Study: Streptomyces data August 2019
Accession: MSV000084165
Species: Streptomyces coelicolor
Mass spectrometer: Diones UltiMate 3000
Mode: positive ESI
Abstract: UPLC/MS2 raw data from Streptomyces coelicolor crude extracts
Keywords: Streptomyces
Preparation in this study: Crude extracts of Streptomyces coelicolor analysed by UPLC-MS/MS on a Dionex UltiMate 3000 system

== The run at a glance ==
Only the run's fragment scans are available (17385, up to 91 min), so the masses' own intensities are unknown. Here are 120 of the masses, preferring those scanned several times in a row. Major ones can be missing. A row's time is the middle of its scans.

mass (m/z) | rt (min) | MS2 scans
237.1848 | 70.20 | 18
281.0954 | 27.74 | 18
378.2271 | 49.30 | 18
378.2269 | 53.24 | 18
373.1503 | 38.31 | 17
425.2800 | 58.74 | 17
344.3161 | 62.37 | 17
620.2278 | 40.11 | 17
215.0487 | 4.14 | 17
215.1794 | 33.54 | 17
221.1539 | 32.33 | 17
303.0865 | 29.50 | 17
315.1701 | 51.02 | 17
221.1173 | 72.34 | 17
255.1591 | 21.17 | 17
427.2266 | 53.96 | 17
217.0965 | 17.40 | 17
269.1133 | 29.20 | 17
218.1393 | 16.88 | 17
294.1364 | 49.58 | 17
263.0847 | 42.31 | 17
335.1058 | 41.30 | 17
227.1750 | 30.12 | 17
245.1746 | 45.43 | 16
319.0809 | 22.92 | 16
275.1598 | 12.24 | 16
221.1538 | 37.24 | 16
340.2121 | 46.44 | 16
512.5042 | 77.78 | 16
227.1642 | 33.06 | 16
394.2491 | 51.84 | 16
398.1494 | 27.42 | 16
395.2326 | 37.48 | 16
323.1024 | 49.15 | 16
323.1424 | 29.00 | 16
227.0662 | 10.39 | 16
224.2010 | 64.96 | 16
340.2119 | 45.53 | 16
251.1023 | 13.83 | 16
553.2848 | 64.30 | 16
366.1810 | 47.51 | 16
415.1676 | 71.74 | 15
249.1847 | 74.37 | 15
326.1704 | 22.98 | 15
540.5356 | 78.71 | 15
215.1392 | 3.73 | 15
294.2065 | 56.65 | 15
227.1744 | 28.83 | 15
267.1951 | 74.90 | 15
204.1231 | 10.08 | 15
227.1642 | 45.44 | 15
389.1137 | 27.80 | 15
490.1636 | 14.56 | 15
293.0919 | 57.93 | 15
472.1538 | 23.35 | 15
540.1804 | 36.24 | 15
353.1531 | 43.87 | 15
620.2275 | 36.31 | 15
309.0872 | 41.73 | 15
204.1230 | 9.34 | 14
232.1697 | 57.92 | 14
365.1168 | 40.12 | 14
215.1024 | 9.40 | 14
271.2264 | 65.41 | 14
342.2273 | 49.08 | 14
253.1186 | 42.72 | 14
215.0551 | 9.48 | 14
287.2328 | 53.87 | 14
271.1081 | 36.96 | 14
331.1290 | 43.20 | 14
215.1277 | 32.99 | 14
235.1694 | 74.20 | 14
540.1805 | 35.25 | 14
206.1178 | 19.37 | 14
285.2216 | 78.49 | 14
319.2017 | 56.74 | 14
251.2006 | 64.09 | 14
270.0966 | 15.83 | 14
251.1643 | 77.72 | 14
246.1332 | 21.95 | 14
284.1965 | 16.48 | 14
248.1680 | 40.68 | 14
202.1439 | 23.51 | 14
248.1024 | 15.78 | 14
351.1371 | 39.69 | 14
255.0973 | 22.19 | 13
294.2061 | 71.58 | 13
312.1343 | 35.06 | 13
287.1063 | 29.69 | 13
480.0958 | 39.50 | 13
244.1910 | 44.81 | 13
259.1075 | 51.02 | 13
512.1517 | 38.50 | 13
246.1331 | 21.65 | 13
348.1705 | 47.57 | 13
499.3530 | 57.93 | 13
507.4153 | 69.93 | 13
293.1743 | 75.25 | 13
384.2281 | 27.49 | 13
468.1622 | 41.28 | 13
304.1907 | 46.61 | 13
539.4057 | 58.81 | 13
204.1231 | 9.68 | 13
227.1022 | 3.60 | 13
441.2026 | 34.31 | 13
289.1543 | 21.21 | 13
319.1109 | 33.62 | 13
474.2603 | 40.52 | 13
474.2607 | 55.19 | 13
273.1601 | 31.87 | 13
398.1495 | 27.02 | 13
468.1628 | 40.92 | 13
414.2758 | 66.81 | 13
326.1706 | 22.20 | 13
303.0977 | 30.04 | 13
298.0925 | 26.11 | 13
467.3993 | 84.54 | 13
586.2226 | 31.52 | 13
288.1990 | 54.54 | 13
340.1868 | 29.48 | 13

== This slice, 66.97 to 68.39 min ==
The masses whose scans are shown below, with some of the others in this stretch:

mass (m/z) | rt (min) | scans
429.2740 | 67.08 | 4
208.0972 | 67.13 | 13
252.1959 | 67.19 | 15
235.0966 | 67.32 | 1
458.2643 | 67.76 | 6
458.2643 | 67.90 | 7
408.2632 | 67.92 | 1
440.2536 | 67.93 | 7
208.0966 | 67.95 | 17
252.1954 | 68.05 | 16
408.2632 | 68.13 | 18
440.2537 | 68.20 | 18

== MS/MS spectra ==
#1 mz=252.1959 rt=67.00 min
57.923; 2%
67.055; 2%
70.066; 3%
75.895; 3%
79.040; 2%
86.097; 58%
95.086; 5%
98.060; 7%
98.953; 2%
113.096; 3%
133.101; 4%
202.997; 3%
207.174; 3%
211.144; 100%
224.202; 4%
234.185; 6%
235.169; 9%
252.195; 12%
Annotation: Composition C15H26NO2+; not identified further. Much of the strong signal is not assigned to this ion.

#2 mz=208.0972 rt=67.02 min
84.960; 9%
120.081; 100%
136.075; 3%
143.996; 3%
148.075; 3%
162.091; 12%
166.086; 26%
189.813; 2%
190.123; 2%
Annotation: [M+H]+ of C11H13NO3; best candidate, uncertain: N-acetylphenylalanine, CC(=O)NC(Cc1ccccc1)C(=O)O. Confidence 0.61. Likely class: Carboxylic acids and derivatives.
Fragment ions:
- m/z 120.081 C8H10N+
- m/z 162.091 C10H12NO+
- m/z 166.086 C9H12NO2+
Possible structures for C11H13NO3 [M+H]+ (probability):
- N-acetylphenylalanine, CC(=O)NC(Cc1ccccc1)C(=O)O, p=0.61
- other, p=0.39

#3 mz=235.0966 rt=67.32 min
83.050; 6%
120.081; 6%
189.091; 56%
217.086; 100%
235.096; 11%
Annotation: Likely formula C13H14O4 ([M+H]+, ion C13H15O4+). Confidence 0.87.
Fragment ions:
- m/z 83.050 C5H7O+
- m/z 189.091 C12H13O2+
- m/z 217.086 C13H13O3+
- m/z 235.096 C13H15O4+ (precursor)
Possible structures for C13H14O4 [M+H]+ (probability):
- Clearanol C, C=C1OC(=O)c2c(O)cc(OC)c(C)c2C1C, p=0.09
- 1-butyl-5-hydroxy-3-oxo-1H-2-benzofuran-4-carbaldehyde, CCCCC1OC(=O)c2c1ccc(O)c2C=O, p=0.04
- other, p=0.87

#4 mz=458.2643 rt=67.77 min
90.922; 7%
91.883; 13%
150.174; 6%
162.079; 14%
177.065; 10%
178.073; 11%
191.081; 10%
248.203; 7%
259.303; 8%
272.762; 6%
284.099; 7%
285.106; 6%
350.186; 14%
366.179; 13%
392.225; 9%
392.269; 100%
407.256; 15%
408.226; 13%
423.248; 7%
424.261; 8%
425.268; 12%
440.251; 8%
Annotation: Formula candidates: C25H36N3O5+, score 0.37.

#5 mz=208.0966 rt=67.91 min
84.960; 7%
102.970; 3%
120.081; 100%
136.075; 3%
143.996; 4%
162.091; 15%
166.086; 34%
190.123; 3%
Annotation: [M+H]+ of C11H13NO3; best candidate, uncertain: N-acetylphenylalanine, CC(=O)NC(Cc1ccccc1)C(=O)O. Confidence 0.61. Likely class: Carboxylic acids and derivatives.
Fragment ions:
- m/z 120.081 C8H10N+
- m/z 162.091 C10H12NO+
- m/z 166.086 C9H12NO2+
Possible structures for C11H13NO3 [M+H]+ (probability):
- N-acetylphenylalanine, CC(=O)NC(Cc1ccccc1)C(=O)O, p=0.61
- other, p=0.39

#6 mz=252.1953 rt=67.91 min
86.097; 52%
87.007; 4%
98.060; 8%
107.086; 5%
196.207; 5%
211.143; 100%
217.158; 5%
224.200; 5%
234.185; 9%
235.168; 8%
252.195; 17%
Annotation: Ion formula probably C15H26NO2+. Much of the strong signal is not assigned to this ion.

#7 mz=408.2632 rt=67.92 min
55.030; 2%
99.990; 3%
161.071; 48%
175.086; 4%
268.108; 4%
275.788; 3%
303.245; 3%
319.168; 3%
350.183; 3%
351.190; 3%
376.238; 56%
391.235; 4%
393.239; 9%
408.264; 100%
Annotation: Ion formula probably C25H34N3O2+. This scan alone may not settle the call. Confidence 0.86.
Fragment ions:
- m/z 55.030 C2H3N2+
- m/z 161.071 C9H9N2O+
- m/z 175.086 C10H11N2O+
- m/z 268.108 C15H14N3O2+
- m/z 319.168 C22H23O2+
- m/z 350.183 C21H24N3O2+
- m/z 376.238 C24H30N3O+
- m/z 391.235 C25H31N2O2+
- m/z 408.264 C25H34N3O2+ (precursor)
Possible structures for C25H33N3O2 [M+H]+ (probability):
- CCC(O)CC1CCCCCCc2cc1c(C=C1N=C(c3ccc[nH]3)C=C1OC)[nH]2, p=0.12
- other, p=0.88

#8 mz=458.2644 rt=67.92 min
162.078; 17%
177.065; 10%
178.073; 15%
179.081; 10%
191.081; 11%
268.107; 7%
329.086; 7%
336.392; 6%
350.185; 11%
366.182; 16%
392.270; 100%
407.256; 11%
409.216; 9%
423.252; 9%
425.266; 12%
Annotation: Ion formula probably C25H36N3O5+. This scan alone may not settle the call.

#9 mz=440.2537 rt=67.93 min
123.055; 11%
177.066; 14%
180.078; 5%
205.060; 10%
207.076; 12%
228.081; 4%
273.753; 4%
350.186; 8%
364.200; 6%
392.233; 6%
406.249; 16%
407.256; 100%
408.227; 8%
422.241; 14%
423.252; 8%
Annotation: Formula candidates: C25H34N3O4+, score 0.72. If right, neutral C25H33N3O4, [M+H]+. Under C25H34N3O4+: fragments: 422.241 C25H32N3O3+, 408.227 C24H30N3O3+, 392.233 C24H30N3O2+, 364.200 C22H26N3O2+, 350.186 C21H24N3O2+, 228.081 C17H10N+, 207.076 C10H11N2O3+, 205.060 C10H9N2O3+, 177.066 C9H9N2O2+, 123.055 C6H7N2O+. Neutral losses: H2O to 422.241.

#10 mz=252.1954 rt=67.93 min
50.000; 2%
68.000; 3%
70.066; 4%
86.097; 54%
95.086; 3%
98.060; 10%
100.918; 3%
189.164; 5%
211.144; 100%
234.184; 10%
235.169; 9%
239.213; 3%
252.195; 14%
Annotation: Composition C15H26NO2+; not identified further. Much of the strong signal is not assigned to this ion.

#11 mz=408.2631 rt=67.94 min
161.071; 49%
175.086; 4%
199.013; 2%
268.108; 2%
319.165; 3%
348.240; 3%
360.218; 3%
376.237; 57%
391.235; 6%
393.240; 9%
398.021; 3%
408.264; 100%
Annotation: Ion formula probably C25H34N3O2+. This scan alone may not settle the call. Confidence 0.85.
Fragment ions:
- m/z 161.071 C9H9N2O+
- m/z 175.086 C10H11N2O+
- m/z 268.108 C15H14N3O2+
- m/z 348.240 C23H30N3+
- m/z 376.237 C24H30N3O+
- m/z 391.235 C25H31N2O2+
- m/z 408.264 C25H34N3O2+ (precursor)
Possible structures for C25H33N3O2 [M+H]+ (probability):
- CCC(O)CC1CCCCCCc2cc1c(C=C1N=C(c3ccc[nH]3)C=C1OC)[nH]2, p=0.12
- other, p=0.88

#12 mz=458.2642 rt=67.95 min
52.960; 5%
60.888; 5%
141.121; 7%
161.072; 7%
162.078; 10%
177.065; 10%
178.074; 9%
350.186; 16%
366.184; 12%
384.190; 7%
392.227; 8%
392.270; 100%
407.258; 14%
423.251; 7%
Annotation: Ion formula probably C25H36N3O5+. This scan alone may not settle the call.

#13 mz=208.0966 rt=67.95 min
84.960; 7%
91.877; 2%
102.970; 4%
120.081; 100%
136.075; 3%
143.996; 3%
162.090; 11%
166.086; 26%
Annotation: [M+H]+ of C11H13NO3; best candidate, uncertain: N-acetylphenylalanine, CC(=O)NC(Cc1ccccc1)C(=O)O. Confidence 0.61. Likely class: Carboxylic acids and derivatives.
Fragment ions:
- m/z 120.081 C8H10N+
- m/z 162.090 C10H12NO+
- m/z 166.086 C9H12NO2+
Possible structures for C11H13NO3 [M+H]+ (probability):
- N-acetylphenylalanine, CC(=O)NC(Cc1ccccc1)C(=O)O, p=0.61
- other, p=0.39

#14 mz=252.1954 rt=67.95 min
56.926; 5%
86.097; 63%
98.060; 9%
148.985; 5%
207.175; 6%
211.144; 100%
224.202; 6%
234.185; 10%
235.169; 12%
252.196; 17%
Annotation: Ion formula probably C15H26NO2+.

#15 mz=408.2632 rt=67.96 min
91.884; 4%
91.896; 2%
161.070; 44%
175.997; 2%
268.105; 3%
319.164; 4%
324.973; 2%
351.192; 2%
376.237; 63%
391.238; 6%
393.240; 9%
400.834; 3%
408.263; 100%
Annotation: Ion formula probably C25H34N3O2+. This scan alone may not settle the call. Confidence 0.86.
Fragment ions:
- m/z 161.070 C9H9N2O+
- m/z 268.105 C15H14N3O2+
- m/z 376.237 C24H30N3O+
- m/z 391.238 C25H31N2O2+
- m/z 408.263 C25H34N3O2+ (precursor)
Possible structures for C25H33N3O2 [M+H]+ (probability):
- CCC(O)CC1CCCCCCc2cc1c(C=C1N=C(c3ccc[nH]3)C=C1OC)[nH]2, p=0.12
- other, p=0.88

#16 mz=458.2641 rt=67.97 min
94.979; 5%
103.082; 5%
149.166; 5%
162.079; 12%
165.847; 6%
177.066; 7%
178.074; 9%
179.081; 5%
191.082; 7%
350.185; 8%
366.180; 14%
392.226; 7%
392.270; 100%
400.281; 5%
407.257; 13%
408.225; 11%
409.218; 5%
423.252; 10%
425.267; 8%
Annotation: Ion formula probably C25H36N3O5+. This scan alone may not settle the call.

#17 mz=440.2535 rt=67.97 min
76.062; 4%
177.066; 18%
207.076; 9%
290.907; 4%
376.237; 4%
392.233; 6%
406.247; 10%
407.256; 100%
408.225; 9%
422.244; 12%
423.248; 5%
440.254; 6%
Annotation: Formula candidates: C25H34N3O4+, score 0.74. If right, neutral C25H33N3O4, [M+H]+. Under C25H34N3O4+: fragment formulas: 422.244 C25H32N3O3+, 408.225 C24H30N3O3+, 392.233 C24H30N3O2+, 376.237 C24H30N3O+, 207.076 C10H11N2O3+, 177.066 C9H9N2O2+. Neutral losses: H2O to 422.244.

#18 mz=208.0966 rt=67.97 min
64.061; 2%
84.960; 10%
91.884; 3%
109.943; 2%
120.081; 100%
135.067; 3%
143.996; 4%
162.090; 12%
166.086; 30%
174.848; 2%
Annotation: [M+H]+ of C11H13NO3; probably N-acetylphenylalanine, CC(=O)NC(Cc1ccccc1)C(=O)O or a near isomer. Confidence 0.86.
Fragment ions:
- m/z 120.081 C8H10N+
- m/z 162.090 C10H12NO+
- m/z 166.086 C9H12NO2+
Possible structures for C11H13NO3 [M+H]+ (probability):
- N-acetylphenylalanine, CC(=O)NC(Cc1ccccc1)C(=O)O, p=0.46
- other, p=0.54

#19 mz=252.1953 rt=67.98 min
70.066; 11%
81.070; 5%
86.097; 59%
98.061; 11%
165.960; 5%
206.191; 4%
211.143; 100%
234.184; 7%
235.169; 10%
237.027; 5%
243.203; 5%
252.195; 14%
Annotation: Composition C15H26NO2+; not identified further. Much of the strong signal is not assigned to this ion.

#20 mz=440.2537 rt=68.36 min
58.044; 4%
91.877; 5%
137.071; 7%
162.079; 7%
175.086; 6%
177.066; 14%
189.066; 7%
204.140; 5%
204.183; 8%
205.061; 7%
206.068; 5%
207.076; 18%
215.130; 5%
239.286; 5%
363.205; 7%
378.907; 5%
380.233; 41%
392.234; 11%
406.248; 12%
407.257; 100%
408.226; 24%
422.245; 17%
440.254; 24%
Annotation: Formula candidates: C25H34N3O4+, score 0.71; C21H40NNaO5P+, score 0.08. If right, neutral C25H33N3O4, [M+H]+. Under C25H34N3O4+: assigned product ions: 422.245 C25H32N3O3+, 408.226 C24H30N3O3+, 392.234 C24H30N3O2+, 380.233 C23H30N3O2+, 363.205 C23H27N2O2+, 207.076 C10H11N2O3+, 205.061 C10H9N2O3+, 204.140 C13H18NO+, 189.066 C10H9N2O2+, 177.066 C9H9N2O2+, 175.086 C10H11N2O+, 137.071 C7H9N2O+. Neutral losses: H2O to 422.245, CH4O to 408.226, C2H4O2 to 380.233.

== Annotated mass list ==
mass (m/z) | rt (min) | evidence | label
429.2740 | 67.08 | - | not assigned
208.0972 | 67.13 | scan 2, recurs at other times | tentatively N-acetylphenylalanine, C11H13NO3 [M+H]+ (perhaps background, or a peak's tail)
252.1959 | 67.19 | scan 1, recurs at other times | probably C15H26NO2+ (the spectrum may be mixed) (perhaps background, or a peak's tail)
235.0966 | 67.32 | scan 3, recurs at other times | probably C13H14O4 [M+H]+ (perhaps background, or a peak's tail)
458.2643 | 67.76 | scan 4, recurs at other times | not assigned (perhaps background, or a peak's tail)
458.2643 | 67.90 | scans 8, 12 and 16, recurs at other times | tentatively C25H36N3O5+ (perhaps background, or a peak's tail)
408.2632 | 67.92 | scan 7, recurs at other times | tentatively C25H34N3O2+ (perhaps background, or a peak's tail)
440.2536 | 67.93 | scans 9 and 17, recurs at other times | not assigned (perhaps background, or a peak's tail)
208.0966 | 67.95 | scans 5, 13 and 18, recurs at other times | likely N-acetylphenylalanine or an isomer, C11H13NO3 [M+H]+ (perhaps background, or a peak's tail)
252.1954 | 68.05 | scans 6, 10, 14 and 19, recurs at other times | tentatively C15H26NO2+ (the spectrum may be mixed) (perhaps background, or a peak's tail)
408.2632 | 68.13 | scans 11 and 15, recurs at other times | tentatively C25H34N3O2+ (perhaps background, or a peak's tail)
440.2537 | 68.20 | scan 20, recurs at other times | not assigned (perhaps background, or a peak's tail)